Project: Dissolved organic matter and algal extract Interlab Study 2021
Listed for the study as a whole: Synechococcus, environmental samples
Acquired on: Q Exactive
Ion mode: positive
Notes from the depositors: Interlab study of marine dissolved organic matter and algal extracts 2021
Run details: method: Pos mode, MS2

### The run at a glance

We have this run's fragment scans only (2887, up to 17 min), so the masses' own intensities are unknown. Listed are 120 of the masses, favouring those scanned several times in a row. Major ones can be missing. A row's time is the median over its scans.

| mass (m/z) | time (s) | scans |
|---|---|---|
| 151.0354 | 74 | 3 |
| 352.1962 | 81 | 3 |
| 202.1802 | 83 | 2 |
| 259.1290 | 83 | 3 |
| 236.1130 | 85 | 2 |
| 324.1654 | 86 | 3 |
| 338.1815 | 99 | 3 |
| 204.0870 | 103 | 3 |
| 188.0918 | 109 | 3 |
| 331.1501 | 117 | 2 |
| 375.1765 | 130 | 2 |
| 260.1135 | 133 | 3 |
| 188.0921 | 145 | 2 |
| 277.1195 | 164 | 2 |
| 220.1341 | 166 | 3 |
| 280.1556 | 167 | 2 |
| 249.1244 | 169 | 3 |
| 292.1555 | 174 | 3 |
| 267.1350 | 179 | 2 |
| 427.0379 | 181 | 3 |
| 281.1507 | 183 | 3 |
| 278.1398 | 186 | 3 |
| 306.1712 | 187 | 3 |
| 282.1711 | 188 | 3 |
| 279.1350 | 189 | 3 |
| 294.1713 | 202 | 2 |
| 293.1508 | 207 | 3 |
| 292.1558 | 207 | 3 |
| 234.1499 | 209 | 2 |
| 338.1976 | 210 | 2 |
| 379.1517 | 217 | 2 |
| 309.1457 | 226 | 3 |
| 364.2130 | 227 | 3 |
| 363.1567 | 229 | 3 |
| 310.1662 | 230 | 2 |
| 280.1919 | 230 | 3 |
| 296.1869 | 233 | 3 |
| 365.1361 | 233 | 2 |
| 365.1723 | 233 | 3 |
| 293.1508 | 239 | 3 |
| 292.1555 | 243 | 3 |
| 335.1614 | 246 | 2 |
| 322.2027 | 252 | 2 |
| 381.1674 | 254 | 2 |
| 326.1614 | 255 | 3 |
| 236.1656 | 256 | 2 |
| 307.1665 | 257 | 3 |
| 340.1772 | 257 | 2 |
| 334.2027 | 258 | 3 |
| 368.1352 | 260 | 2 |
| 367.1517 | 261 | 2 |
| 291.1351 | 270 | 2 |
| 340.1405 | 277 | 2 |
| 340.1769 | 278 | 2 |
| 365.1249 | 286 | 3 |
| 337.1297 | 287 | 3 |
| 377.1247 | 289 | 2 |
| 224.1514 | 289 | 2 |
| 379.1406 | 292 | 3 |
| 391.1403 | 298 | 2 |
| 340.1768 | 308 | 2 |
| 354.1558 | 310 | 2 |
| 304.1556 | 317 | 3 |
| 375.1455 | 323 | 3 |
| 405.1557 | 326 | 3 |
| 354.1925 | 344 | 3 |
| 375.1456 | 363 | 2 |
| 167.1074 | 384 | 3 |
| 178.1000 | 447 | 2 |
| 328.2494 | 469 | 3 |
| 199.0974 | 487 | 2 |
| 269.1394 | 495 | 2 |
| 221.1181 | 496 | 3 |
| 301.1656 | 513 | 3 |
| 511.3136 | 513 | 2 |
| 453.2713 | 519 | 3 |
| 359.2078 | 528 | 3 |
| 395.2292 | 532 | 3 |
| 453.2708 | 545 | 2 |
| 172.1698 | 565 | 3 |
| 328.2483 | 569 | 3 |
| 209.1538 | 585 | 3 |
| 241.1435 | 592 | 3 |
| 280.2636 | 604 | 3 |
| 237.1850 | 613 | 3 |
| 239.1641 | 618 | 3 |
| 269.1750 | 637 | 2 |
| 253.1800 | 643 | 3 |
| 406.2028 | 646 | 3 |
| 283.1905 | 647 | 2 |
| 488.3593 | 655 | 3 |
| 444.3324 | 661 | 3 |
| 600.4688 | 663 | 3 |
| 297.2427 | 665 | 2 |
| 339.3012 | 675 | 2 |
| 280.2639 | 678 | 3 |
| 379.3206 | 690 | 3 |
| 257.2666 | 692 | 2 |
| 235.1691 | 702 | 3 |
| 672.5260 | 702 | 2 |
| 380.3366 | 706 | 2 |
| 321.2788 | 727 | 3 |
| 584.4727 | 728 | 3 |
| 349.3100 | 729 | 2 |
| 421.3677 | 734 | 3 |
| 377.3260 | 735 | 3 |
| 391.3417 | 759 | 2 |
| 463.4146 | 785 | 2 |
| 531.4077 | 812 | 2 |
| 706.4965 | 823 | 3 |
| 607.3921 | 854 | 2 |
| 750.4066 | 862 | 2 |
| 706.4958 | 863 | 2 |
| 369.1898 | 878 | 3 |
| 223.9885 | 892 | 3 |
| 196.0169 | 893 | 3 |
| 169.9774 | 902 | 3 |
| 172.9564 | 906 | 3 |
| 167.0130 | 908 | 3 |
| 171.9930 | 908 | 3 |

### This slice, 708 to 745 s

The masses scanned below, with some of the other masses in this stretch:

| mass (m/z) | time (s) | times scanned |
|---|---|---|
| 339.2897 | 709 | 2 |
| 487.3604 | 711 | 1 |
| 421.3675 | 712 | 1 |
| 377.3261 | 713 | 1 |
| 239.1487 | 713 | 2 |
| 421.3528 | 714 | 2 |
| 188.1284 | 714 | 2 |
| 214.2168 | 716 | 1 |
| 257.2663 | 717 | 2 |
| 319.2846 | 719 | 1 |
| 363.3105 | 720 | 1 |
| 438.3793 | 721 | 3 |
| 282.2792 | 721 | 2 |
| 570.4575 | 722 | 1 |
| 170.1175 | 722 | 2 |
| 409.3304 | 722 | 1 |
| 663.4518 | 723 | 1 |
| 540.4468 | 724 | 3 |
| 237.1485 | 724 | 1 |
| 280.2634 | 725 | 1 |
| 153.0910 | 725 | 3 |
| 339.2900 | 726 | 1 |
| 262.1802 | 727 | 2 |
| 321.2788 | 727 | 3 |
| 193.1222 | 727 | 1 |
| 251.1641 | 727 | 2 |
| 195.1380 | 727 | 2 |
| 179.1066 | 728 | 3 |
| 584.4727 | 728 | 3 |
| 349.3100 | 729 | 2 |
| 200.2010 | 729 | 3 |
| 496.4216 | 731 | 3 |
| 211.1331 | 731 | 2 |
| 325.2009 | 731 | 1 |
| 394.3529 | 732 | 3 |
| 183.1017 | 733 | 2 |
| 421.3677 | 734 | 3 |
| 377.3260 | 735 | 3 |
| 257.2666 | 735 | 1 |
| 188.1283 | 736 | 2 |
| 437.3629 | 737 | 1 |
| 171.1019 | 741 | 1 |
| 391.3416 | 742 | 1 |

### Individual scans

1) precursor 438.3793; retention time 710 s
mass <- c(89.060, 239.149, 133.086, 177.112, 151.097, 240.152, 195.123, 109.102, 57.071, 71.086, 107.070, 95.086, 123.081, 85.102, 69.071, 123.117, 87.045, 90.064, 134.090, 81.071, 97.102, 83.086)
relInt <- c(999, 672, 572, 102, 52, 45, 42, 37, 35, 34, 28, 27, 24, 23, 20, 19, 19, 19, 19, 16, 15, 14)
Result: Ion C23H52NO6+, likely [M+NH4]+ of C23H48O6; structure open. Likely class: Organooxygen compounds.
Peak formulas, by exact mass:
- 151.097 = C6H15O4+
- 195.123 = C8H19O5+
- 239.149 = C10H23O6+
Candidates for C23H48O6 [M+NH4]+, with the chance of each:
- 0.22 2-[2-[2-[2-(2-tridecoxyethoxy)ethoxy]ethoxy]ethoxy]ethanol, CCCCCCCCCCCCCOCCOCCOCCOCCOCCO
- 0.05 CCCCCCCCCCCC(C)OCCOCCOCCOCCOCCO (in silico)
- 0.73 not listed

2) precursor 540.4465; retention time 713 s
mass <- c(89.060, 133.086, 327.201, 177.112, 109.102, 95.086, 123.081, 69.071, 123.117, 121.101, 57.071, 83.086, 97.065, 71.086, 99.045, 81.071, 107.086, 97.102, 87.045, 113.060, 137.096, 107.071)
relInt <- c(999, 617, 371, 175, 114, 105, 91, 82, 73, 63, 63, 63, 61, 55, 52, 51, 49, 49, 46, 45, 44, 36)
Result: [M+NH4]+ of C28H58O8; a weak lead is CCCCCCCCCCCCCCOCCOCCOCCOCCOCCOCCOCCO or something close to it. Likely class: Organooxygen compounds. A better scan would help confirm this.
Peak formulas, by exact mass:
- 57.071 = C4H9+
- 69.071 = C5H9+
- 71.086 = C5H11+
- 81.071 = C6H9+
- 83.086 = C6H11+
- 87.045 = C4H7O2+
- 95.086 = C7H11+
- 97.065 = C6H9O+
- 97.102 = C7H13+
- 99.045 = C5H7O2+
- 107.086 = C8H11+
- 109.102 = C8H13+
- 113.060 = C6H9O2+
- 123.117 = C9H15+
- 327.201 = C14H31O8+

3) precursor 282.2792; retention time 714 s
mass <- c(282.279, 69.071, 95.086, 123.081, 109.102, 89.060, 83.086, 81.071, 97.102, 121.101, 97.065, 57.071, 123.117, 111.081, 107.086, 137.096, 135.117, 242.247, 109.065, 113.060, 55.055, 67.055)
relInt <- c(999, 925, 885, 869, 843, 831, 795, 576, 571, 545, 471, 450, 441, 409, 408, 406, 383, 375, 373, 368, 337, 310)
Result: A weak lead: FA 18:1 amide, C18H35NO, [M+H]+.
Peak formulas, by exact mass:
- 55.055 = C4H7+
- 57.071 = C4H9+
- 67.055 = C5H7+
- 69.071 = C5H9+
- 81.071 = C6H9+
- 83.086 = C6H11+
- 95.086 = C7H11+
- 97.065 = C6H9O+
- 97.102 = C7H13+
- 107.086 = C8H11+
- 109.065 = C7H9O+
- 109.102 = C8H13+
- 111.081 = C7H11O+
- 123.117 = C9H15+
- 135.117 = C10H15+
- 242.247 = C15H32NO+ (loss of C3H4)
- 282.279 = C18H36NO+ (precursor)

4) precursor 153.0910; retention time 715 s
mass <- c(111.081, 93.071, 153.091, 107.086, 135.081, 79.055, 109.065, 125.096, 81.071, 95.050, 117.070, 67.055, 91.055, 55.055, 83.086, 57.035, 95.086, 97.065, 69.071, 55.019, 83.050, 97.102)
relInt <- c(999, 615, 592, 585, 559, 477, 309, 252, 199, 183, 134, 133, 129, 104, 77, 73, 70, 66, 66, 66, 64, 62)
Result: The ion is C9H13O2+.
Peak formulas, by exact mass:
- 55.019 = C3H3O+ (loss of C6H10O)
- 55.055 = C4H7+ (loss of C5H6O2)
- 57.035 = C3H5O+ (loss of C6H8O)
- 67.055 = C5H7+ (loss of C4H6O2)
- 69.071 = C5H9+ (loss of C4H4O2)
- 79.055 = C6H7+ (loss of C3H6O2)
- 81.071 = C6H9+ (loss of C3H4O2)
- 83.050 = C5H7O+ (loss of C4H6O)
- 83.086 = C6H11+ (loss of C3H2O2)
- 91.055 = C7H7+ (loss of C2H6O2)
- 93.071 = C7H9+ (loss of C2H4O2)
- 95.050 = C6H7O+ (loss of C3H6O)
- 95.086 = C7H11+ (loss of C2H2O2)
- 97.065 = C6H9O+ (loss of C3H4O)
- 97.102 = C7H13+ (loss of C2O2)
- 107.086 = C8H11+ (loss of CH2O2)
- 109.065 = C7H9O+ (loss of C2H4O)
- 111.081 = C7H11O+ (loss of C2H2O)
- 117.070 = C9H9+ (loss of 2 H2O)
- 125.096 = C8H13O+ (loss of CO)
- 135.081 = C9H11O+ (loss of H2O)
- 153.091 = C9H13O2+ (precursor)

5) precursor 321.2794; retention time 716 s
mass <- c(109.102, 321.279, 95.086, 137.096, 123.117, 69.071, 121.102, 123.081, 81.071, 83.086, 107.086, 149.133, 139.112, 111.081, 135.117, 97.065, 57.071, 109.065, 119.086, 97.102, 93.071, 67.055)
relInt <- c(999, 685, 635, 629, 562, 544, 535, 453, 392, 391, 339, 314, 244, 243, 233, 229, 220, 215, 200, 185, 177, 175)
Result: The ion is C21H37O2+.
Peak formulas, by exact mass:
- 57.071 = C4H9+
- 67.055 = C5H7+
- 69.071 = C5H9+
- 81.071 = C6H9+
- 83.086 = C6H11+
- 93.071 = C7H9+
- 95.086 = C7H11+
- 97.065 = C6H9O+
- 97.102 = C7H13+
- 107.086 = C8H11+
- 109.065 = C7H9O+
- 109.102 = C8H13+
- 111.081 = C7H11O+
- 119.086 = C9H11+
- 123.117 = C9H15+
- 135.117 = C10H15+
- 139.112 = C9H15O+
- 149.133 = C11H17+
- 321.279 = C21H37O2+ (precursor)

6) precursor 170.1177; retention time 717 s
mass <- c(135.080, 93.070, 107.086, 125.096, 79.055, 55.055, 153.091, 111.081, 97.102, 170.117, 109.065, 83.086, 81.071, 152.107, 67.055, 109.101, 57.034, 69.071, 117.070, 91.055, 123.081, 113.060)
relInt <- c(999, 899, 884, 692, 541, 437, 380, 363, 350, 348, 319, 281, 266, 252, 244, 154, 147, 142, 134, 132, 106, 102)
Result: The ion is C9H16NO2+.
Peak formulas, by exact mass:
- 55.055 = C4H7+
- 57.034 = C3H5O+
- 67.055 = C5H7+
- 69.071 = C5H9+
- 79.055 = C6H7+ (loss of C3H9NO2)
- 81.071 = C6H9+ (loss of C3H7NO2)
- 83.086 = C6H11+ (loss of C3H5NO2)
- 91.055 = C7H7+
- 93.070 = C7H9+ (loss of C2H7NO2)
- 97.102 = C7H13+ (loss of C2H3NO2)
- 107.086 = C8H11+ (loss of CH5NO2)
- 109.065 = C7H9O+ (loss of C2H7NO)
- 109.101 = C8H13+ (loss of CH3NO2)
- 111.081 = C7H11O+ (loss of C2H5NO)
- 113.060 = C6H9O2+ (loss of C3H7N)
- 117.070 = C9H9+ (loss of 2 H2O + NH3)
- 125.096 = C8H13O+ (loss of CH3NO)
- 135.080 = C9H11O+ (loss of H2O + NH3)
- 152.107 = C9H14NO+ (loss of H2O)
- 153.091 = C9H13O2+ (loss of NH3)
- 170.117 = C9H16NO2+ (precursor)

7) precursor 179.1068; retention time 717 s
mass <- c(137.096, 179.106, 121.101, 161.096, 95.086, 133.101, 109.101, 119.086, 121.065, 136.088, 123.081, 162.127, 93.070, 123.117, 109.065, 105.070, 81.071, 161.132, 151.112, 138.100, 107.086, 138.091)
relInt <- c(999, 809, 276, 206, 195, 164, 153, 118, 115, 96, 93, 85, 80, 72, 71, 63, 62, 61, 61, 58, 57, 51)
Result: The ion is C11H15O2+. Likely class: Organooxygen compounds.
Peak formulas, by exact mass:
- 81.071 = C6H9+ (loss of C5H6O2)
- 93.070 = C7H9+ (loss of C4H6O2)
- 95.086 = C7H11+ (loss of C4H4O2)
- 105.070 = C8H9+ (loss of C3H6O2)
- 107.086 = C8H11+ (loss of C3H4O2)
- 109.065 = C7H9O+ (loss of C4H6O)
- 109.101 = C8H13+ (loss of C3H2O2)
- 119.086 = C9H11+ (loss of C2H4O2)
- 121.065 = C8H9O+ (loss of C3H6O)
- 123.117 = C9H15+ (loss of C2O2)
- 151.112 = C10H15O+ (loss of CO)
- 161.096 = C11H13O+ (loss of H2O)
- 179.106 = C11H15O2+ (precursor)

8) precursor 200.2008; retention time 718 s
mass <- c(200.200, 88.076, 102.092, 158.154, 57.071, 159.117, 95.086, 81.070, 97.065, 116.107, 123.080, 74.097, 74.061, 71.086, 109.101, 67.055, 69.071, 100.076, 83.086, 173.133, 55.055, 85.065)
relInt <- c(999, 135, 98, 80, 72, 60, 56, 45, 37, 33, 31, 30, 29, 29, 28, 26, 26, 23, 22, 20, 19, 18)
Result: Ion C12H26NO+, likely [M+H]+ of C12H25NO; structure open.
Peak formulas, by exact mass:
- 55.055 = C4H7+
- 57.071 = C4H9+
- 67.055 = C5H7+
- 69.071 = C5H9+
- 71.086 = C5H11+
- 74.061 = C3H8NO+
- 74.097 = C4H12N+
- 81.070 = C6H9+
- 83.086 = C6H11+
- 85.065 = C5H9O+
- 88.076 = C4H10NO+
- 95.086 = C7H11+
- 97.065 = C6H9O+
- 100.076 = C5H10NO+
- 102.092 = C5H12NO+ (loss of C7H14)
- 109.101 = C8H13+
- 116.107 = C6H14NO+ (loss of C6H12)
- 158.154 = C9H20NO+ (loss of C3H6)
- 200.200 = C12H26NO+ (precursor)
Candidates for C12H25NO [M+H]+, with the chance of each:
- 0.46 Dodecanamide, CCCCCCCCCCCC(N)=O
- 0.54 not listed

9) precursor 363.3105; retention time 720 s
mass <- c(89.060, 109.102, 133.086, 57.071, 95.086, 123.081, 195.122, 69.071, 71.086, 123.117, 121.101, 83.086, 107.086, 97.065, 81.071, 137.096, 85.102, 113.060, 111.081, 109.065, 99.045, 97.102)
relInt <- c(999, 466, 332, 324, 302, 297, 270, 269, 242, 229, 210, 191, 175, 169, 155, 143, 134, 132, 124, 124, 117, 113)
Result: [M+H]+ of C20H42O5; a weak lead is 3,6,9,12-Tetraoxatetracosan-1-ol, CCCCCCCCCCCCOCCOCCOCCOCCO or something close to it. Likely class: Organooxygen compounds.
Peak formulas, by exact mass:
- 57.071 = C4H9+
- 69.071 = C5H9+
- 71.086 = C5H11+
- 81.071 = C6H9+
- 83.086 = C6H11+
- 85.102 = C6H13+
- 95.086 = C7H11+
- 97.065 = C6H9O+
- 97.102 = C7H13+
- 99.045 = C5H7O2+
- 107.086 = C8H11+
- 109.065 = C7H9O+
- 109.102 = C8H13+
- 111.081 = C7H11O+
- 113.060 = C6H9O2+
- 123.117 = C9H15+
- 195.122 = C8H19O5+

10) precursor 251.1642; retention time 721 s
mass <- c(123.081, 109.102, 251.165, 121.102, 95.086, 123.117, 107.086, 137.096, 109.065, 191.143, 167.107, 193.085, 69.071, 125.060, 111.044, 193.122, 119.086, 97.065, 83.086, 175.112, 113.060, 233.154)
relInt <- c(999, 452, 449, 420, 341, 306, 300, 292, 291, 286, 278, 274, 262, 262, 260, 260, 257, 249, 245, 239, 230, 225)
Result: Level 3: related to the [M+H]+ ion of Nootkatone, C=C(C)C1CCC2=CC(=O)CC(C)C2(C)C1, with +O2 (+31.9898 Da). Likely C15H22O3, observed as [M+H]+. The scaffold is a hypothesis.
Peak formulas, by exact mass:
- 69.071 = C5H9+
- 83.086 = C6H11+
- 95.086 = C7H11+
- 97.065 = C6H9O+
- 107.086 = C8H11+
- 109.065 = C7H9O+
- 109.102 = C8H13+
- 111.044 = C6H7O2+
- 113.060 = C6H9O2+
- 119.086 = C9H11+
- 123.117 = C9H15+
- 125.060 = C7H9O2+
- 167.107 = C10H15O2+ (loss of C5H8O)
- 193.122 = C12H17O2+ (loss of C3H6O)
- 233.154 = C15H21O2+ (loss of H2O)
- 251.165 = C15H23O3+ (precursor)

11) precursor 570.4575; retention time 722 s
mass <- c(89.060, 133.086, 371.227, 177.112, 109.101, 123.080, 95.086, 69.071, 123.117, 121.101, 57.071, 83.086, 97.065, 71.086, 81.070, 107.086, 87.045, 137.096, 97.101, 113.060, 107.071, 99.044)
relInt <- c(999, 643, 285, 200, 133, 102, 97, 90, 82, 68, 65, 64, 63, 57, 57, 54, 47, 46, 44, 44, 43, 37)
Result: Ion C29H64NO9+, likely [M+NH4]+ of C29H60O9; structure open. Likely class: Organooxygen compounds.
Peak formulas, by exact mass:
- 57.071 = C4H9+
- 69.071 = C5H9+
- 71.086 = C5H11+
- 81.070 = C6H9+
- 83.086 = C6H11+
- 87.045 = C4H7O2+
- 89.060 = C4H9O2+
- 95.086 = C7H11+
- 97.065 = C6H9O+
- 97.101 = C7H13+
- 107.071 = C4H11O3+
- 107.086 = C8H11+
- 109.101 = C8H13+
- 113.060 = C6H9O2+
- 123.117 = C9H15+
- 177.112 = C8H17O4+
- 371.227 = C16H35O9+

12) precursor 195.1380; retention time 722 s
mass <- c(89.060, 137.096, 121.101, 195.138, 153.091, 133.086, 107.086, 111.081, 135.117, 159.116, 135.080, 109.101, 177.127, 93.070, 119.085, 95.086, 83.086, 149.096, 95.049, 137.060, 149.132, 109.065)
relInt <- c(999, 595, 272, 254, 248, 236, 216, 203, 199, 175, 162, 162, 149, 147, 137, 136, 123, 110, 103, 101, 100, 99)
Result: The ion is C12H19O2+.
Peak formulas, by exact mass:
- 83.086 = C6H11+
- 93.070 = C7H9+
- 95.049 = C6H7O+
- 95.086 = C7H11+
- 107.086 = C8H11+ (loss of C4H8O2)
- 109.065 = C7H9O+ (loss of C5H10O)
- 109.101 = C8H13+ (loss of C4H6O2)
- 111.081 = C7H11O+ (loss of C5H8O)
- 119.085 = C9H11+ (loss of C3H8O2)
- 135.080 = C9H11O+ (loss of C3H8O)
- 135.117 = C10H15+ (loss of C2H4O2)
- 137.060 = C8H9O2+ (loss of C4H10)
- 149.096 = C10H13O+ (loss of C2H6O)
- 149.132 = C11H17+ (loss of CH2O2)
- 153.091 = C9H13O2+ (loss of C3H6)
- 159.116 = C12H15+ (loss of 2 H2O)
- 177.127 = C12H17O+ (loss of H2O)
- 195.138 = C12H19O2+ (precursor)

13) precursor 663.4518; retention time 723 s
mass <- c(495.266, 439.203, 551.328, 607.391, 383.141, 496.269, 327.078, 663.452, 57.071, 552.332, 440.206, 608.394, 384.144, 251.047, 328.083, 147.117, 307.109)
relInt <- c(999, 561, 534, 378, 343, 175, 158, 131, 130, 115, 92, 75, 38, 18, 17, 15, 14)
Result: [M+H]+, C42H63O4P, C(C)(C)(C)c1ccc(OP(=O)(Oc2ccc(C(C)(C)C)cc2C(C)(C)C)Oc2ccc(C(C)(C)C)cc2C(C)(C)C)c(C(C)(C)C)c1, Tris(2,4-di-tert-butylphenyl)phosphate [level 2]. Compound class: Organic acids and derivatives / Organic phosphoric acids and derivatives.
Peak formulas, by exact mass:
- 327.078 = C18H16O4P+
- 383.141 = C22H24O4P+
- 439.203 = C26H32O4P+
- 495.266 = C30H40O4P+
- 551.328 = C34H48O4P+
- 607.391 = C38H56O4P+ (loss of C4H8)
- 663.452 = C42H64O4P+ (precursor)

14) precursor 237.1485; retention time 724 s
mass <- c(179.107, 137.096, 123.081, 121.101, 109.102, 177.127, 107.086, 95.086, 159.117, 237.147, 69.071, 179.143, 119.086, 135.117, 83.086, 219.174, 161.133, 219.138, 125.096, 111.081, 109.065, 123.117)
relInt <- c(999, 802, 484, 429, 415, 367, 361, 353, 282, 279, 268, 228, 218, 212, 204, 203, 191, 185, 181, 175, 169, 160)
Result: Ion C14H21O3+, likely [M+H]+ of C14H20O3; structure open.
Peak formulas, by exact mass:
- 69.071 = C5H9+
- 83.086 = C6H11+
- 95.086 = C7H11+
- 107.086 = C8H11+
- 109.065 = C7H9O+
- 109.102 = C8H13+
- 111.081 = C7H11O+
- 119.086 = C9H11+
- 123.117 = C9H15+
- 125.096 = C8H13O+
- 135.117 = C10H15+
- 159.117 = C12H15+ (loss of C2H6O3)
- 161.133 = C12H17+ (loss of C2H4O3)
- 177.127 = C12H17O+ (loss of C2H4O2)
- 179.107 = C11H15O2+ (loss of C3H6O)
- 179.143 = C12H19O+ (loss of C2H2O2)
- 219.138 = C14H19O2+ (loss of H2O)
- 237.147 = C14H21O3+ (precursor)
Candidates for C14H20O3 [M+H]+, with the chance of each:
- 0.14 CC(=O)C=C(C)C12OOC(C=C1C)CC2(C)C
- 0.86 not listed

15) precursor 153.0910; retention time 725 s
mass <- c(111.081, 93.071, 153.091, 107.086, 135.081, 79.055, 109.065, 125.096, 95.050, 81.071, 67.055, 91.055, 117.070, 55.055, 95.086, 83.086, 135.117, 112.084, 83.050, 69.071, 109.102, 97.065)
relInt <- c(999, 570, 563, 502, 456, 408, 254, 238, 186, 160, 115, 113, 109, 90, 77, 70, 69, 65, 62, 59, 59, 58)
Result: The ion is C9H13O2+.
Peak formulas, by exact mass:
- 55.055 = C4H7+ (loss of C5H6O2)
- 67.055 = C5H7+ (loss of C4H6O2)
- 69.071 = C5H9+ (loss of C4H4O2)
- 79.055 = C6H7+ (loss of C3H6O2)
- 81.071 = C6H9+ (loss of C3H4O2)
- 83.050 = C5H7O+ (loss of C4H6O)
- 83.086 = C6H11+ (loss of C3H2O2)
- 91.055 = C7H7+ (loss of C2H6O2)
- 93.071 = C7H9+ (loss of C2H4O2)
- 95.050 = C6H7O+ (loss of C3H6O)
- 95.086 = C7H11+ (loss of C2H2O2)
- 97.065 = C6H9O+ (loss of C3H4O)
- 107.086 = C8H11+ (loss of CH2O2)
- 109.065 = C7H9O+ (loss of C2H4O)
- 109.102 = C8H13+ (loss of CO2)
- 111.081 = C7H11O+ (loss of C2H2O)
- 117.070 = C9H9+ (loss of 2 H2O)
- 125.096 = C8H13O+ (loss of CO)
- 135.081 = C9H11O+ (loss of H2O)
- 153.091 = C9H13O2+ (precursor)

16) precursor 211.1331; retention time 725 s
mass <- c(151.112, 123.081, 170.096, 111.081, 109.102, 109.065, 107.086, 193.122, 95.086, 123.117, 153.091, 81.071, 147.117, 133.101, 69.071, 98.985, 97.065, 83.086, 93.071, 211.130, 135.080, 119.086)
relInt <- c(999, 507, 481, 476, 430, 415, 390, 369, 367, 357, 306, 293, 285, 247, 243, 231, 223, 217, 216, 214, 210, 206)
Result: Ion C12H19O3+, likely [M+H]+ of C12H18O3; structure open.
Peak formulas, by exact mass:
- 69.071 = C5H9+
- 81.071 = C6H9+
- 83.086 = C6H11+
- 93.071 = C7H9+
- 95.086 = C7H11+
- 97.065 = C6H9O+
- 107.086 = C8H11+
- 109.065 = C7H9O+
- 109.102 = C8H13+
- 111.081 = C7H11O+
- 119.086 = C9H11+ (loss of C3H8O3)
- 123.117 = C9H15+ (loss of C3H4O3)
- 135.080 = C9H11O+ (loss of C3H8O2)
- 147.117 = C11H15+ (loss of CH2O2 + H2O)
- 151.112 = C10H15O+ (loss of C2H4O2)
- 153.091 = C9H13O2+ (loss of C3H6O)
- 193.122 = C12H17O2+ (loss of H2O)

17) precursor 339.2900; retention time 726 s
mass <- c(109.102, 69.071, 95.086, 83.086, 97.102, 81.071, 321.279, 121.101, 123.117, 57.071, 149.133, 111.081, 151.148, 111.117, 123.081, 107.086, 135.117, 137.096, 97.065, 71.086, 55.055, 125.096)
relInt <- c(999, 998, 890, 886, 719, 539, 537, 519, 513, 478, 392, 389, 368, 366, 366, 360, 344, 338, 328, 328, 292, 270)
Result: The ion is C21H39O3+.
Peak formulas, by exact mass:
- 55.055 = C4H7+
- 57.071 = C4H9+
- 69.071 = C5H9+
- 71.086 = C5H11+
- 81.071 = C6H9+
- 83.086 = C6H11+
- 95.086 = C7H11+
- 97.065 = C6H9O+
- 97.102 = C7H13+
- 107.086 = C8H11+
- 109.102 = C8H13+
- 111.081 = C7H11O+
- 111.117 = C8H15+
- 123.117 = C9H15+
- 125.096 = C8H13O+
- 135.117 = C10H15+
- 149.133 = C11H17+
- 151.148 = C11H19+
- 321.279 = C21H37O2+ (loss of H2O)

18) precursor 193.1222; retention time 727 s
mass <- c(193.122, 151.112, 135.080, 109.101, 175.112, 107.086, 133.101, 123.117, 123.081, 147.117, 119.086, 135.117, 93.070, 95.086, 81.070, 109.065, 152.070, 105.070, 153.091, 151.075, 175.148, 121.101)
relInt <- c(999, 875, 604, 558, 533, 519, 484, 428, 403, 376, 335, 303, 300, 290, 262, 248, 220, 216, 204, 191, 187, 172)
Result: The ion is C12H17O2+.
Peak formulas, by exact mass:
- 81.070 = C6H9+
- 93.070 = C7H9+
- 95.086 = C7H11+ (loss of C5H6O2)
- 105.070 = C8H9+ (loss of C4H8O2)
- 107.086 = C8H11+ (loss of C4H6O2)
- 109.065 = C7H9O+ (loss of C5H8O)
- 109.101 = C8H13+ (loss of C4H4O2)
- 119.086 = C9H11+ (loss of C3H6O2)
- 123.117 = C9H15+ (loss of C3H2O2)
- 135.080 = C9H11O+ (loss of C3H6O)
- 135.117 = C10H15+ (loss of C2H2O2)
- 147.117 = C11H15+ (loss of CH2O2)
- 151.075 = C9H11O2+ (loss of C3H6)
- 151.112 = C10H15O+ (loss of C2H2O)
- 153.091 = C9H13O2+ (loss of C3H4)
- 175.112 = C12H15O+ (loss of H2O)
- 193.122 = C12H17O2+ (precursor)

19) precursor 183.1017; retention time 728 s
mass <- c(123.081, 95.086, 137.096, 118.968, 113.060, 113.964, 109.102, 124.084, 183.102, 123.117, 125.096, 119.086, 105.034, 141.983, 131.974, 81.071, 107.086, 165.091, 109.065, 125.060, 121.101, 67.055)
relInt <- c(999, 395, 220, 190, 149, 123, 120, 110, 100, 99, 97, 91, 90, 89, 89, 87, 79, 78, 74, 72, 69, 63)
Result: Ion C10H15O3+, likely [M+H]+ of C10H14O3; structure open.
Peak formulas, by exact mass:
- 67.055 = C5H7+
- 81.071 = C6H9+
- 95.086 = C7H11+ (loss of C3H4O3)
- 105.034 = C7H5O+
- 107.086 = C8H11+ (loss of C2H4O3)
- 109.065 = C7H9O+ (loss of C3H6O2)
- 109.102 = C8H13+ (loss of C2H2O3)
- 113.060 = C6H9O2+ (loss of C4H6O)
- 119.086 = C9H11+ (loss of CH2O2 + H2O)
- 125.060 = C7H9O2+ (loss of C3H6O)
- 125.096 = C8H13O+ (loss of C2H2O2)
- 165.091 = C10H13O2+ (loss of H2O)
- 183.102 = C10H15O3+ (precursor)

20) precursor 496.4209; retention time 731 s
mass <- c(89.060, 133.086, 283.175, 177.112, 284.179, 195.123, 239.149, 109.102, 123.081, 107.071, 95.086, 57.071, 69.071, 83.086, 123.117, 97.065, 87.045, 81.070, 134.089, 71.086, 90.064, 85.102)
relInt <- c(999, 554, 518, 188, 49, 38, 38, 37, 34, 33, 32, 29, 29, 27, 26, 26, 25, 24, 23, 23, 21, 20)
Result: Best ion formula, uncertain: C26H58NO7+.
Peak formulas, by exact mass:
- 283.175 = C12H27O7+
Candidates for C26H54O7 [M+NH4]+, with the chance of each:
- 0.41 3,6,9,12,15,18-Hexaoxadotriacontan-1-ol, CCCCCCCCCCCCCCOCCOCCOCCOCCOCCOCCO
- 0.59 not listed

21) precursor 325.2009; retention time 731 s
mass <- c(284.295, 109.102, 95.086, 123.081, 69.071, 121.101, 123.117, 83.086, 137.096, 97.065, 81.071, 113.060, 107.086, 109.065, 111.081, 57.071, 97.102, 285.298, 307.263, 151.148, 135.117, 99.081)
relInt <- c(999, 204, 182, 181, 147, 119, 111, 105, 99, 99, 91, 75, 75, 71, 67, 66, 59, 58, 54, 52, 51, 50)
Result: Small ions: 97.102 C7H13+, 83.086 C6H11+, 69.071 C5H9+, 57.071 C4H9+. No formula scored well. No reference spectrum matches.

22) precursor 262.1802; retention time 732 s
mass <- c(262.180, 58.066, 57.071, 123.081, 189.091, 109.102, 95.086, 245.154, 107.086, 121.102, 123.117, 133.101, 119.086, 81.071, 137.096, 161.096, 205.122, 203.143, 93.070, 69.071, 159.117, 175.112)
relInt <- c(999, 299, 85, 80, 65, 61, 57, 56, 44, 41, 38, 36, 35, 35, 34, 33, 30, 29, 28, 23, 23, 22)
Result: The ion is C16H24NO2+. A better scan would help confirm this.
Peak formulas, by exact mass:
- 57.071 = C4H9+
- 58.066 = C3H8N+
- 69.071 = C5H9+
- 81.071 = C6H9+
- 93.070 = C7H9+
- 95.086 = C7H11+
- 107.086 = C8H11+
- 109.102 = C8H13+
- 119.086 = C9H11+
- 123.117 = C9H15+
- 159.117 = C12H15+
- 161.096 = C11H13O+
- 175.112 = C12H15O+ (loss of C4H9NO)
- 189.091 = C12H13O2+ (loss of C4H11N)
- 203.143 = C14H19O+ (loss of C2H5NO)
- 205.122 = C13H17O2+ (loss of C3H7N)
- 245.154 = C16H21O2+ (loss of NH3)
- 262.180 = C16H24NO2+ (precursor)

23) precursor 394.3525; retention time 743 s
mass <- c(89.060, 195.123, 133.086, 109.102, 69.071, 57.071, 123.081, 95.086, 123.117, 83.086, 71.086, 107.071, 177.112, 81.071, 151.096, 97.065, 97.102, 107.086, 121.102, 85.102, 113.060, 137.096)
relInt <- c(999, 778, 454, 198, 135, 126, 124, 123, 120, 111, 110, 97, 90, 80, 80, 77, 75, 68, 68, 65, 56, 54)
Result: Ion C21H48NO5+, likely [M+NH4]+ of C21H44O5; structure open. Likely class: Organooxygen compounds. A better scan would help confirm this.
Peak formulas, by exact mass:
- 57.071 = C4H9+
- 69.071 = C5H9+
- 71.086 = C5H11+
- 81.071 = C6H9+
- 83.086 = C6H11+
- 85.102 = C6H13+
- 95.086 = C7H11+
- 97.065 = C6H9O+
- 97.102 = C7H13+
- 107.071 = C4H11O3+
- 107.086 = C8H11+
- 109.102 = C8H13+
- 113.060 = C6H9O2+
- 123.117 = C9H15+
- 151.096 = C6H15O4+
- 195.123 = C8H19O5+
Candidates for C21H44O5 [M+NH4]+, with the chance of each:
- 0.12 2-[2-[2-(2-tridecoxyethoxy)ethoxy]ethoxy]ethanol, CCCCCCCCCCCCCOCCOCCOCCOCCO
- 0.06 2-[2-[2-(2-tridecan-7-yloxyethoxy)ethoxy]ethoxy]ethanol, CCCCCCC(CCCCCC)OCCOCCOCCOCCO
- 0.04 CCCCCCCCCCCC(C)OCCOCCOCCOCCO (in silico)
- 0.78 not listed

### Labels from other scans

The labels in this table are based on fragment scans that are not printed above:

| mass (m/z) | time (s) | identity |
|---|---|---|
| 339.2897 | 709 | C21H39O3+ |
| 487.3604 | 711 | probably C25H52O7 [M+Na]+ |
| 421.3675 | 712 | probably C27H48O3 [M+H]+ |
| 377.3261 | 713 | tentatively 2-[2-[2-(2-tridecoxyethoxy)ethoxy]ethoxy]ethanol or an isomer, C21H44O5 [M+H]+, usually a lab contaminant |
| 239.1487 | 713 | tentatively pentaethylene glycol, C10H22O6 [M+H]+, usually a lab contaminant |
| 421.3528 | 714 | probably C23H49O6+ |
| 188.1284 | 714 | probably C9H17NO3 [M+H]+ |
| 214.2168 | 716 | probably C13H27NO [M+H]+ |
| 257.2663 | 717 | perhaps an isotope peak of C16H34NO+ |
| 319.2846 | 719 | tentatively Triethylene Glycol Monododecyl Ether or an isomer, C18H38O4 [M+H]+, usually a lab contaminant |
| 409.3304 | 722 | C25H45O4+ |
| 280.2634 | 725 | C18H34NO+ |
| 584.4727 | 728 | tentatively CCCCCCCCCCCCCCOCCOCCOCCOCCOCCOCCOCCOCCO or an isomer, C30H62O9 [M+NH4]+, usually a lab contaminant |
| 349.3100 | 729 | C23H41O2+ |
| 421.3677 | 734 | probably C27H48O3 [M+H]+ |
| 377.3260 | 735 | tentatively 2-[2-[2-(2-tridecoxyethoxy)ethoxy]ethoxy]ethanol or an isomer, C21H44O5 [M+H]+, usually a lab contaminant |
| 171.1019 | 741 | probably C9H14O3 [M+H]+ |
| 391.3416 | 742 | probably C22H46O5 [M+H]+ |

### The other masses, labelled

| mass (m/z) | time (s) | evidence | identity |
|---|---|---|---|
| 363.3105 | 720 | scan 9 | tentatively 3,6,9,12-Tetraoxatetracosan-1-ol or an isomer, C20H42O5 [M+H]+, usually a lab contaminant |
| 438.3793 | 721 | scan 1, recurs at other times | probably C23H48O6 [M+NH4]+ (perhaps background, or a peak's tail) |
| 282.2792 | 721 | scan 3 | tentatively FA 18:1 amide, C18H35NO [M+H]+, usually a lab contaminant |
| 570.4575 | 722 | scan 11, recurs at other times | probably C29H60O9 [M+NH4]+ (perhaps background, or a peak's tail) |
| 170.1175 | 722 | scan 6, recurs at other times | C9H16NO2+ (perhaps background, or a peak's tail) |
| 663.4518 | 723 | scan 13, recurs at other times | putatively Tris(2,4-di-tert-butylphenyl)phosphate, C42H63O4P [M+H]+, usually a lab contaminant (perhaps background, or a peak's tail) |
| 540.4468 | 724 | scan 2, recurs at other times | tentatively CCCCCCCCCCCCCCOCCOCCOCCOCCOCCOCCOCCO or an isomer, C28H58O8 [M+NH4]+, usually a lab contaminant (perhaps background, or a peak's tail) |
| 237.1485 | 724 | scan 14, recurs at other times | probably C14H20O3 [M+H]+ (perhaps background, or a peak's tail) |
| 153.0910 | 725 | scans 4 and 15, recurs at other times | C9H13O2+ (perhaps background, or a peak's tail) |
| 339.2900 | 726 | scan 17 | C21H39O3+ |
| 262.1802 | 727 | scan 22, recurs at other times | probably C16H24NO2+ (perhaps background, or a peak's tail) |
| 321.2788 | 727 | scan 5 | C21H37O2+ |
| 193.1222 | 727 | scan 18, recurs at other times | C12H17O2+ (perhaps background, or a peak's tail) |
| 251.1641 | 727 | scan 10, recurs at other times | probably C15H22O3 [M+H]+ (perhaps background, or a peak's tail) |
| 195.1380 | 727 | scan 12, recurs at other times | C12H19O2+ (perhaps background, or a peak's tail) |
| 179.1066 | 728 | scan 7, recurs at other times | C11H15O2+ (perhaps background, or a peak's tail) |
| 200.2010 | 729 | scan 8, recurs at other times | probably C12H25NO [M+H]+ (perhaps background, or a peak's tail) |
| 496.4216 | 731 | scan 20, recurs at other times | tentatively C26H58NO7+ (perhaps background, or a peak's tail) |
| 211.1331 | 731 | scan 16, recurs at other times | probably C12H18O3 [M+H]+ (perhaps background, or a peak's tail) |
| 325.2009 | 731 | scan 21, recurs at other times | unlabelled (perhaps background, or a peak's tail) |
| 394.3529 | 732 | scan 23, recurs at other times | probably C21H44O5 [M+NH4]+ (perhaps background, or a peak's tail) |
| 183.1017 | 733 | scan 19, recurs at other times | probably C10H14O3 [M+H]+ (perhaps background, or a peak's tail) |
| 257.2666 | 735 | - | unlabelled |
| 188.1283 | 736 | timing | probably [M+NH4]+ of the molecule that gives 171.1019 (C9H14O3) |
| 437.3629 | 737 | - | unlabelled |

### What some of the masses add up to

- At 741 s, 2 masses probably come from one molecule, C9H14O3: 171.1019 [M+H]+ and 188.1283 [M+NH4]+.